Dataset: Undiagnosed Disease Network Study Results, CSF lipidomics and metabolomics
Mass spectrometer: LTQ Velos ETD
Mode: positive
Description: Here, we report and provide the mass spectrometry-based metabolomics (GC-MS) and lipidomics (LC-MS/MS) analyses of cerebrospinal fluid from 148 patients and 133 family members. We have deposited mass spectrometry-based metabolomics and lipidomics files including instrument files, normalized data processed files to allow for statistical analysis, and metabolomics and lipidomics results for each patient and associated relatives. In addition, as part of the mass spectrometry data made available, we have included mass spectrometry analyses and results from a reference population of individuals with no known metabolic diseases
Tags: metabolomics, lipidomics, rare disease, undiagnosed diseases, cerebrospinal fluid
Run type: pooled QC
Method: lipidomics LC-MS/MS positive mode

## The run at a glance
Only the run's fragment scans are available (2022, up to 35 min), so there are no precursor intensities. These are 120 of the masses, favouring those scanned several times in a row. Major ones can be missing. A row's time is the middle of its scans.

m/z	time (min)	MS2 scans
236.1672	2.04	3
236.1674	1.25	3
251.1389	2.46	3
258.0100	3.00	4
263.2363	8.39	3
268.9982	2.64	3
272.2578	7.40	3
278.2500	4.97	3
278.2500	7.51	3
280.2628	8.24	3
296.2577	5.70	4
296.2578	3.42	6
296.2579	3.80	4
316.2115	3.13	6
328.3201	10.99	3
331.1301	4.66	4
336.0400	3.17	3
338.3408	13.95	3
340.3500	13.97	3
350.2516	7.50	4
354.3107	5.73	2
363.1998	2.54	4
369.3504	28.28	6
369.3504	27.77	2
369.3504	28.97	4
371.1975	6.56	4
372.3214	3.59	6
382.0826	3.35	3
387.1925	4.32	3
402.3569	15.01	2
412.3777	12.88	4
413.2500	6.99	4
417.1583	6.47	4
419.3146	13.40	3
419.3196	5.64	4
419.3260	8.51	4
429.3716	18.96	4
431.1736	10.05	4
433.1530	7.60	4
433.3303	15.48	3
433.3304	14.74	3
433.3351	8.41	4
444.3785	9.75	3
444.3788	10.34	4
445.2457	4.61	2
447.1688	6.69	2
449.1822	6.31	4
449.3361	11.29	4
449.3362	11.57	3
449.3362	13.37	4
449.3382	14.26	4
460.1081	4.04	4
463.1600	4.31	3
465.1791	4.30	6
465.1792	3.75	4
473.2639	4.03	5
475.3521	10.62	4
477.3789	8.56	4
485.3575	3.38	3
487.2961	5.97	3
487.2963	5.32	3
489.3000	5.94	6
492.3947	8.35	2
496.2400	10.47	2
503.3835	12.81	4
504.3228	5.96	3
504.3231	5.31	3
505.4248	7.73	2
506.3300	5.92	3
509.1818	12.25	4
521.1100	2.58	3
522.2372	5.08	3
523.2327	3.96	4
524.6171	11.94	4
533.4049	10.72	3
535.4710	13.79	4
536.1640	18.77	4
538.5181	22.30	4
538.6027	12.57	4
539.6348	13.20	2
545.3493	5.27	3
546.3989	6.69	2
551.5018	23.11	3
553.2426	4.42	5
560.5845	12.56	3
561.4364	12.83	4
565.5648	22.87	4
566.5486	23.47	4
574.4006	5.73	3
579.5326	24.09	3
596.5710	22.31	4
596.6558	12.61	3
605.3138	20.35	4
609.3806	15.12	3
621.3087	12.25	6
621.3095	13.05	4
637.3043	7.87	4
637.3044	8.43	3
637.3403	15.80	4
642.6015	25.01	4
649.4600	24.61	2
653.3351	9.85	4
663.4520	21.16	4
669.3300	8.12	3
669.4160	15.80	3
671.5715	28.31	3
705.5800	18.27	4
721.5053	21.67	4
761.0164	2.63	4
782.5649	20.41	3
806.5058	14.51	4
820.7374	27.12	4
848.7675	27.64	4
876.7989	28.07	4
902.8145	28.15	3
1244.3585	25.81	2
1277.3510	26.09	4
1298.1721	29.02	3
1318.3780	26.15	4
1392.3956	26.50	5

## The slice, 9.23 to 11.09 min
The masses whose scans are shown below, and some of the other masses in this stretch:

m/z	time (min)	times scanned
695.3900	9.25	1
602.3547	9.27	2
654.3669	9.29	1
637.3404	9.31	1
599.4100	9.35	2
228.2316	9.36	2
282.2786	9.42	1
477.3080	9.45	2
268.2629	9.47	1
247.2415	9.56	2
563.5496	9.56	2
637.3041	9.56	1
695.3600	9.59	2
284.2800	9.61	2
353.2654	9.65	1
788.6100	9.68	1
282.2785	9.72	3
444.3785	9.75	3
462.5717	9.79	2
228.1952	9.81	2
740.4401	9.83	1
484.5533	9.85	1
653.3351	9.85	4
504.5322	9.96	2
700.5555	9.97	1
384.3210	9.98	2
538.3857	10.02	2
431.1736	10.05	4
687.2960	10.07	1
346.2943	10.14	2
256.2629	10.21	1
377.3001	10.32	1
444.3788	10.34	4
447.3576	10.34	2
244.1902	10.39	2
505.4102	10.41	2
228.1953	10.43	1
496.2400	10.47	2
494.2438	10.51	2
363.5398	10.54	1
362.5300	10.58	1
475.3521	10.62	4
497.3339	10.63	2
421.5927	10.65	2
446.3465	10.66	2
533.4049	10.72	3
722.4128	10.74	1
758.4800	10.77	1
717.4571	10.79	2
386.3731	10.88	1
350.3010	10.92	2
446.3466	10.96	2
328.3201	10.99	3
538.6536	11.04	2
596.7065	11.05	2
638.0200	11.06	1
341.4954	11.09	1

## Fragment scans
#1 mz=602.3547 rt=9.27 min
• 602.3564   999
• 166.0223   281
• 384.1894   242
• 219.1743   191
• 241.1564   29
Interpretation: [M+Na]+ of C34H49N3O5, probably Cn1c(=O)n(Cc2cc(C(C)(C)C)c(O)c(C(C)(C)C)c2)c(=O)n(Cc2cc(C(C)(C)C)c(O)c(C(C)(C)C)c2)c1=O. Estimated probability 0.77. Likely class: Benzene and substituted derivatives.
Ranked candidates for C34H49N3O5 [M+Na]+: Cn1c(=O)n(Cc2cc(C(C)(C)C)c(O)c(C(C)(C)C)c2)c(=O)n(Cc2cc(C(C)(C)C)c(O)c(C(C)(C)C)c2)c1=O, p=0.77 | other, p=0.23

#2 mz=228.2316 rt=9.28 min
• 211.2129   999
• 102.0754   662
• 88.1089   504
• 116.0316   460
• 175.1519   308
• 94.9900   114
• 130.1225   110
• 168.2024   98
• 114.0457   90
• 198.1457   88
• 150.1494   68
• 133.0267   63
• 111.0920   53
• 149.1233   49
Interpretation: Ion formula probably C14H30NO+. This scan alone may not settle the call. Much of the strong signal is not assigned to this ion.

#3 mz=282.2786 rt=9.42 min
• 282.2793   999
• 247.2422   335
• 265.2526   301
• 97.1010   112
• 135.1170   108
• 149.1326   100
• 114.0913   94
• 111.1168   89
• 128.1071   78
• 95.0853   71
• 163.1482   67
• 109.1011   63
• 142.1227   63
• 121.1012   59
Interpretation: A weak lead: FA 18:1 amide, C18H35NO, [M+H]+. Estimated probability 0.61.

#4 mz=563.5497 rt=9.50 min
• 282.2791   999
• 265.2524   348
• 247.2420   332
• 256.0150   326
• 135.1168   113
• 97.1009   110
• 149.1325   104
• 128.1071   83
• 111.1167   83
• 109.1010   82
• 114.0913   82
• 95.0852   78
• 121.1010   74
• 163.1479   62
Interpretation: The ion is C36H71N2O2+. Estimated probability 1.00. Likely class: Fatty Acyls.

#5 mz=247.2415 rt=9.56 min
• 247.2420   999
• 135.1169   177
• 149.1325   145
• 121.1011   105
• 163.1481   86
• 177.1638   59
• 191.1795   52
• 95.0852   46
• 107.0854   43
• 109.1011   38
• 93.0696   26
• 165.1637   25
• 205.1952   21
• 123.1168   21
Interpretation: The ion is C18H31+. Estimated probability 1.00.

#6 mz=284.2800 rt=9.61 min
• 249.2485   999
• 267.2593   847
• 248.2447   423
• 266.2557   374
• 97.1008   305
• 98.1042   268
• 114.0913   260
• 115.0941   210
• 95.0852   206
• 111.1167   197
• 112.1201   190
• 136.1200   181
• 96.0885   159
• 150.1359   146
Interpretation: Not annotated.

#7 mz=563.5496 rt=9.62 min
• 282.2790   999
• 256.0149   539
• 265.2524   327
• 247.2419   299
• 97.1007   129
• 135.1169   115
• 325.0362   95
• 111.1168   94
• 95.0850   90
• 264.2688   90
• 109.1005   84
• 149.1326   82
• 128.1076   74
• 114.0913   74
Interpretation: The ion is C36H71N2O2+. Estimated probability 1.00. Likely class: Fatty Acyls.

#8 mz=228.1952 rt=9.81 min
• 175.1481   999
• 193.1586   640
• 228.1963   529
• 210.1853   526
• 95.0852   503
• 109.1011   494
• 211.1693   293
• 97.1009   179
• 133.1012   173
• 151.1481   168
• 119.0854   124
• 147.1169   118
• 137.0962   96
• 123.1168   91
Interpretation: The ion is C13H26NO2+. Estimated probability 1.00. Likely class: Fatty Acyls.

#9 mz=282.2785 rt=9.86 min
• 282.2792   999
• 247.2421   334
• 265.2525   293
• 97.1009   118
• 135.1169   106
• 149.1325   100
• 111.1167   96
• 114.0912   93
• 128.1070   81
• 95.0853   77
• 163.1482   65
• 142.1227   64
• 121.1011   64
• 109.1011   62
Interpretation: FA 18:1 amide, C18H35NO, [M+H]+ (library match). (fatty acid amide)

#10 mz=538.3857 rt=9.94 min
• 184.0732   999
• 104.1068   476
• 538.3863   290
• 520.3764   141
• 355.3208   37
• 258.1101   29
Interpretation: [M+H]+ of LPC 19:0, C27H56NO7P (rule-based lipid annotation).

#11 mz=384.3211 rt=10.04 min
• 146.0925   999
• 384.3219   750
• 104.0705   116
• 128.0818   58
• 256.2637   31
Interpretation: Ion C21H42N3O3+, likely [M+H]+ of C21H41N3O3; structure open. Estimated probability 0.91. Likely class: Carboxylic acids and derivatives.
Ranked candidates for C21H41N3O3 [M+H]+: CCCCCCCCCCCCCCCC(=O)NC(=N)N(C)CC(=O)OC (in silico), p=0.15 | other, p=0.85

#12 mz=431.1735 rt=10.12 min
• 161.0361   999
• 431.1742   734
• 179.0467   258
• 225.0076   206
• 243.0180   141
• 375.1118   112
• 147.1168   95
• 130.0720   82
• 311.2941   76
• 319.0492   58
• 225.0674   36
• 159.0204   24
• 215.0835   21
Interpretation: Ion formula probably C20H33O6P2+. Estimated probability 0.52.
Ranked candidates for C20H32O6P2 [M+H]+: COP1OCC2(CO1)COP(Oc1ccc(C(C)(C)C)cc1C(C)(C)C)OC2 (in silico), p=0.18 | other, p=0.82

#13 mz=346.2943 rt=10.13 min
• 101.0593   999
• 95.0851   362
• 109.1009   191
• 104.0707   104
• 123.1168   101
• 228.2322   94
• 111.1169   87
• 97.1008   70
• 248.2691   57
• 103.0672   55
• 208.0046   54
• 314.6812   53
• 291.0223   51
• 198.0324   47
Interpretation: Ion formula probably C19H40NO4+. Estimated probability 0.65.

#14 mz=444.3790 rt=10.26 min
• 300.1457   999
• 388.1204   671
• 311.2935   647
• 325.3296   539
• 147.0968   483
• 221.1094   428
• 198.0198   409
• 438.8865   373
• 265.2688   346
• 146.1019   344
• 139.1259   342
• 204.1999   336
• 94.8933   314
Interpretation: Reads as siloxane background ion. This scan alone may not settle the call. Estimated probability 0.93.

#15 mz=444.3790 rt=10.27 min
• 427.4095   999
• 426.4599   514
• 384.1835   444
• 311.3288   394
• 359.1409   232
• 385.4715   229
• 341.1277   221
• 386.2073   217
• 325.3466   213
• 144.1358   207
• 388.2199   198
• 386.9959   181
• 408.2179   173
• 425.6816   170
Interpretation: Reads as siloxane background ion. This scan alone may not settle the call. Estimated probability 0.93.

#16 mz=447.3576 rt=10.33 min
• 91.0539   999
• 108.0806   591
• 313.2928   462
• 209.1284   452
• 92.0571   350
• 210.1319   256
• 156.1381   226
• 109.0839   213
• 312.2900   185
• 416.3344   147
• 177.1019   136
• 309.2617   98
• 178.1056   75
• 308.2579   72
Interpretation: By mass alone: 156.1381 C9H18NO+, 108.0806 C7H10N+, 91.0539 C7H7+. Possible markers: 91.0539 (benzyl or tropylium).

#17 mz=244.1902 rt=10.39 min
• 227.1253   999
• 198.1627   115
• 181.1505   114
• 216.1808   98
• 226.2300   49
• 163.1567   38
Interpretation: Ion formula probably C13H26NO3+. This scan alone may not settle the call. Much of the strong signal is not assigned to this ion.

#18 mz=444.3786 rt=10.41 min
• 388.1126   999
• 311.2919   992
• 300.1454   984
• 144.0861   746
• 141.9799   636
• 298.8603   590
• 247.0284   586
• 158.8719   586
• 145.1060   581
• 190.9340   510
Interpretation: Reads as siloxane background ion. This scan alone may not settle the call. Estimated probability 0.93.

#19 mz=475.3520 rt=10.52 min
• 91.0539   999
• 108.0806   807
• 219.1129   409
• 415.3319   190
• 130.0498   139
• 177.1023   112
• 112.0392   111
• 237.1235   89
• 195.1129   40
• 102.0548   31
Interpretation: Ion C28H47N2O4+, likely [M+H]+ of C28H46N2O4; structure open. Estimated probability 0.97. Likely class: Carboxylic acids and derivatives.
Ranked candidates for C28H46N2O4 [M+H]+: CCCCCCCCCCCCCCCC(=O)OCC(NC(C)=O)C(=O)NCc1ccccc1 (in silico), p=0.21 | other, p=0.79

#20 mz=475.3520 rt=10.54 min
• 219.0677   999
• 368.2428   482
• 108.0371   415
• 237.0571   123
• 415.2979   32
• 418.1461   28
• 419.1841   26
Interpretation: The ion is C28H47N2O4+. This scan alone may not settle the call.

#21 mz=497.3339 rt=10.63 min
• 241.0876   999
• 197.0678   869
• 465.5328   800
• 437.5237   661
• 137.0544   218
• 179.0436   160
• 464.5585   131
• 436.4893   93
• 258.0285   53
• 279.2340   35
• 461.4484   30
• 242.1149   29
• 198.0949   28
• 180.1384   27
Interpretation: Appears at about the same time as scan 19, and together they fit one molecule, C28H46N2O4, as [M+H]+ there and [M+Na]+ here. That would make the ion C28H46N2NaO4+.

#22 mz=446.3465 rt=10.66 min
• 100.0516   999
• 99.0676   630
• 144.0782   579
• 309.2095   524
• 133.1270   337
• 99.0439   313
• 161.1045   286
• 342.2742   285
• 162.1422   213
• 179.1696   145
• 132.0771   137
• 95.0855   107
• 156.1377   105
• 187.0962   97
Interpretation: Tentative formulas, best first: C24H48NO6+ 0.37. By mass alone: 156.1377 C9H18NO+, 99.0439 C5H7O2+, 95.0855 C7H11+.

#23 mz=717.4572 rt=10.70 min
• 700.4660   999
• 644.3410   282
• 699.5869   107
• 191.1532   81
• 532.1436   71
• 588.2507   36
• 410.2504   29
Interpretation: Ion formula probably C42H61N4O6+. This scan alone may not settle the call. Much of the strong signal is not assigned to this ion.

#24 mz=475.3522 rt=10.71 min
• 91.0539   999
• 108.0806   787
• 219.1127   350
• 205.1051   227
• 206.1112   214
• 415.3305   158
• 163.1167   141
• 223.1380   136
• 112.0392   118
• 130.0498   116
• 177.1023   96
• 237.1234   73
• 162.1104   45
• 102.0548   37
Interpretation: Ion C28H47N2O4+, likely [M+H]+ of C28H46N2O4; structure open. Estimated probability 0.95.
Ranked candidates for C28H46N2O4 [M+H]+: CCCCCCCCCCCCCCCC(=O)OCC(NC(C)=O)C(=O)NCc1ccccc1 (in silico), p=0.21 | other, p=0.79

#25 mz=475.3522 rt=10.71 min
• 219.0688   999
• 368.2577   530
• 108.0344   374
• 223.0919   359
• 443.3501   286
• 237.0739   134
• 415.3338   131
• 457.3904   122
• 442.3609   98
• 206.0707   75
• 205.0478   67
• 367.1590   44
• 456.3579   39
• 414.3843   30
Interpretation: The ion is C28H47N2O4+. This scan alone may not settle the call. Much of the strong signal is not assigned to this ion.

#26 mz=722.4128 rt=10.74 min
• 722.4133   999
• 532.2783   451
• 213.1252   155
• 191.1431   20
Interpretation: [M+Na]+ of C42H57N3O6; best candidate, uncertain: Antioxidant TH-1790, Cc1cc(C(C)(C)C)c(O)c(C)c1Cn1c(=O)n(Cc2c(C)cc(C(C)(C)C)c(O)c2C)c(=O)n(Cc2c(C)cc(C(C)(C)C)c(O)c2C)c1=O. Estimated probability 0.57. Likely class: Benzene and substituted derivatives.
Ranked candidates for C42H57N3O6 [M+Na]+: Antioxidant TH-1790, Cc1cc(C(C)(C)C)c(O)c(C)c1Cn1c(=O)n(Cc2c(C)cc(C(C)(C)C)c(O)c2C)c(=O)n(Cc2c(C)cc(C(C)(C)C)c(O)c2C)c1=O, p=0.57 | CCc1cc(Cn2c(=O)n(Cc3cc(CC)c(O)c(C(C)(C)C)c3)c(=O)n(Cc3cc(CC)c(O)c(C(C)(C)C)c3)c2=O)cc(C(C)(C)C)c1O, p=0.04 | CC(C)c1cc(Cn2c(=O)n(Cc3cc(C(C)C)c(O)c(C(C)C)c3)c(=O)n(Cc3cc(C(C)C)c(O)c(C(C)C)c3)c2=O)cc(C(C)C)c1O, p=0.04 | other, p=0.35

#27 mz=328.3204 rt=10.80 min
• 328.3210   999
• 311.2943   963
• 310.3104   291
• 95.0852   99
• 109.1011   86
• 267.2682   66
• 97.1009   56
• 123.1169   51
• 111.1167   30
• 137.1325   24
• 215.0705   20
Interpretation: [M+H]+ of C20H41NO2; probably NAE 18:0, CCCCCCCCCCCCCCCCCC(=O)NCCO or a near isomer. Estimated probability 0.70. Likely class: Organonitrogen compounds.

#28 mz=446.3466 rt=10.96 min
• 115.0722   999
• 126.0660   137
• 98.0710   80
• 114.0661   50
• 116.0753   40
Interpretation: By mass alone: 126.0660 C5H8N3O+, 114.0661 C4H8N3O+, 98.0710 C4H8N3+.

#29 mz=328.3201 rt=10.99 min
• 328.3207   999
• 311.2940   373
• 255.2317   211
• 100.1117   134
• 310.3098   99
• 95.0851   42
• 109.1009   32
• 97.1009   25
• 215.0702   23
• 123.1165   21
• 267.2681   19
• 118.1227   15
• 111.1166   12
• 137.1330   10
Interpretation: [M+H]+ of C20H41NO2; a weak lead is NAE 18:0, CCCCCCCCCCCCCCCCCC(=O)NCCO or something close to it. Estimated probability 0.67. Likely class: Organonitrogen compounds.

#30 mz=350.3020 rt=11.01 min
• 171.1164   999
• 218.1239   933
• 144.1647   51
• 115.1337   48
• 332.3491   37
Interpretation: This mass peaks at the same time as that of scan 27, and together they fit one molecule, C20H41NO2, as [M+H]+ there and [M+Na]+ here. So this ion is probably C20H41NNaO2+.

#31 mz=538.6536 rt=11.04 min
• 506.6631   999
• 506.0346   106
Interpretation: Reads as inorganic or metal-containing ion. Estimated probability 0.65.

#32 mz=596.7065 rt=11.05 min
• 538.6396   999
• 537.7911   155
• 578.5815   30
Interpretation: Reads as inorganic or metal-containing ion. Estimated probability 0.65.

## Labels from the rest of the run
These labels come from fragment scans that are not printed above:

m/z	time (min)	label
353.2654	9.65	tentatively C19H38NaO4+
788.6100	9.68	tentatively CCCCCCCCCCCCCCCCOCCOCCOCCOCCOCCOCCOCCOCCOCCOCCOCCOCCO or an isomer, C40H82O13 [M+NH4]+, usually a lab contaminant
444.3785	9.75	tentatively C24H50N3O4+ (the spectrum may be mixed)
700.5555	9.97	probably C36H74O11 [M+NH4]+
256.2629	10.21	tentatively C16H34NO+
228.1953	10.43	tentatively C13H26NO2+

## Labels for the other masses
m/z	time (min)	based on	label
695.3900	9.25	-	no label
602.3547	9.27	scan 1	likely Cn1c(=O)n(Cc2cc(C(C)(C)C)c(O)c(C(C)(C)C)c2)c(=O)n(Cc2cc(C(C)(C)C)c(O)c(C(C)(C)C)c2)c1=O, C34H49N3O5 [M+Na]+, usually a lab contaminant
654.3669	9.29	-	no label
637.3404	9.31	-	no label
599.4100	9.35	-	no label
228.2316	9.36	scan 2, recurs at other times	tentatively C14H30NO+ (the spectrum may be mixed) (perhaps background, or a peak's tail)
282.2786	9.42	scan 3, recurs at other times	tentatively FA 18:1 amide, C18H35NO [M+H]+, usually a lab contaminant (perhaps background, or a peak's tail)
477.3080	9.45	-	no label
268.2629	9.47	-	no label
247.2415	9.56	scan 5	C18H31+
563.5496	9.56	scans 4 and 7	C36H71N2O2+
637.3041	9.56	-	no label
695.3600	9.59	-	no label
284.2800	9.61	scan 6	no label
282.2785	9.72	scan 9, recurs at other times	putatively FA 18:1 amide, C18H35NO [M+H]+, usually a lab contaminant (perhaps background, or a peak's tail)
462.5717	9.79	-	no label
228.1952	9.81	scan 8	C13H26NO2+
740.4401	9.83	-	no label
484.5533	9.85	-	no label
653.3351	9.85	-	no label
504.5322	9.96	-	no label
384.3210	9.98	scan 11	probably C21H41N3O3 [M+H]+
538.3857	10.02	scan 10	LPC 19:0, C27H56NO7P [M+H]+
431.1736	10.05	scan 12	tentatively C20H33O6P2+
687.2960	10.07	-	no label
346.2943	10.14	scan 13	tentatively C19H40NO4+
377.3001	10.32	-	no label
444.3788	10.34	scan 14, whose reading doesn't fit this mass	no label
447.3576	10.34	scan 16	no label
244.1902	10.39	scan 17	tentatively C13H26NO3+ (the spectrum may be mixed)
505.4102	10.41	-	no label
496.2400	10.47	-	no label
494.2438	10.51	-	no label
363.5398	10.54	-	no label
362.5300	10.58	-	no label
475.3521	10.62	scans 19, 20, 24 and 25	probably C28H46N2O4 [M+H]+
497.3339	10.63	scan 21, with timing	probably [M+Na]+ of the molecule that gives 475.3521 (C28H46N2O4)
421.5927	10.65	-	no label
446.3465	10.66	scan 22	no label
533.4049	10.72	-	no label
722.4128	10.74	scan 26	tentatively Antioxidant TH-1790, C42H57N3O6 [M+Na]+, usually a lab contaminant
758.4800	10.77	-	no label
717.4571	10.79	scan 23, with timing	probably [M+NH4]+ of the molecule that gives 722.4128 (tentatively Antioxidant TH-1790), usually a lab contaminant
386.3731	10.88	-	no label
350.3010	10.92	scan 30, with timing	probably [M+Na]+ of the molecule that gives 328.3201 (likely NAE 18:0 or an isomer)
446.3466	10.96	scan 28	no label
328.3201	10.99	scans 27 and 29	likely NAE 18:0 or an isomer, C20H41NO2 [M+H]+
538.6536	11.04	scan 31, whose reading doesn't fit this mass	no label
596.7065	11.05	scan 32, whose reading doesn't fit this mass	no label
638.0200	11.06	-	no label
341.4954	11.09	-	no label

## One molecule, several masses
- At 10.62 min, 2 masses probably come from one molecule, C28H46N2O4: 475.3521 [M+H]+ and 497.3339 [M+Na]+.
- At 10.74 min, 2 masses probably come from one molecule, tentatively Antioxidant TH-1790 (C42H57N3O6), usually a lab contaminant: 722.4128 [M+Na]+ and 717.4571 [M+NH4]+.
- At 10.99 min, 2 masses probably come from one molecule, likely NAE 18:0 or an isomer (C20H41NO2): 328.3201 [M+H]+ and 350.3010 [M+Na]+.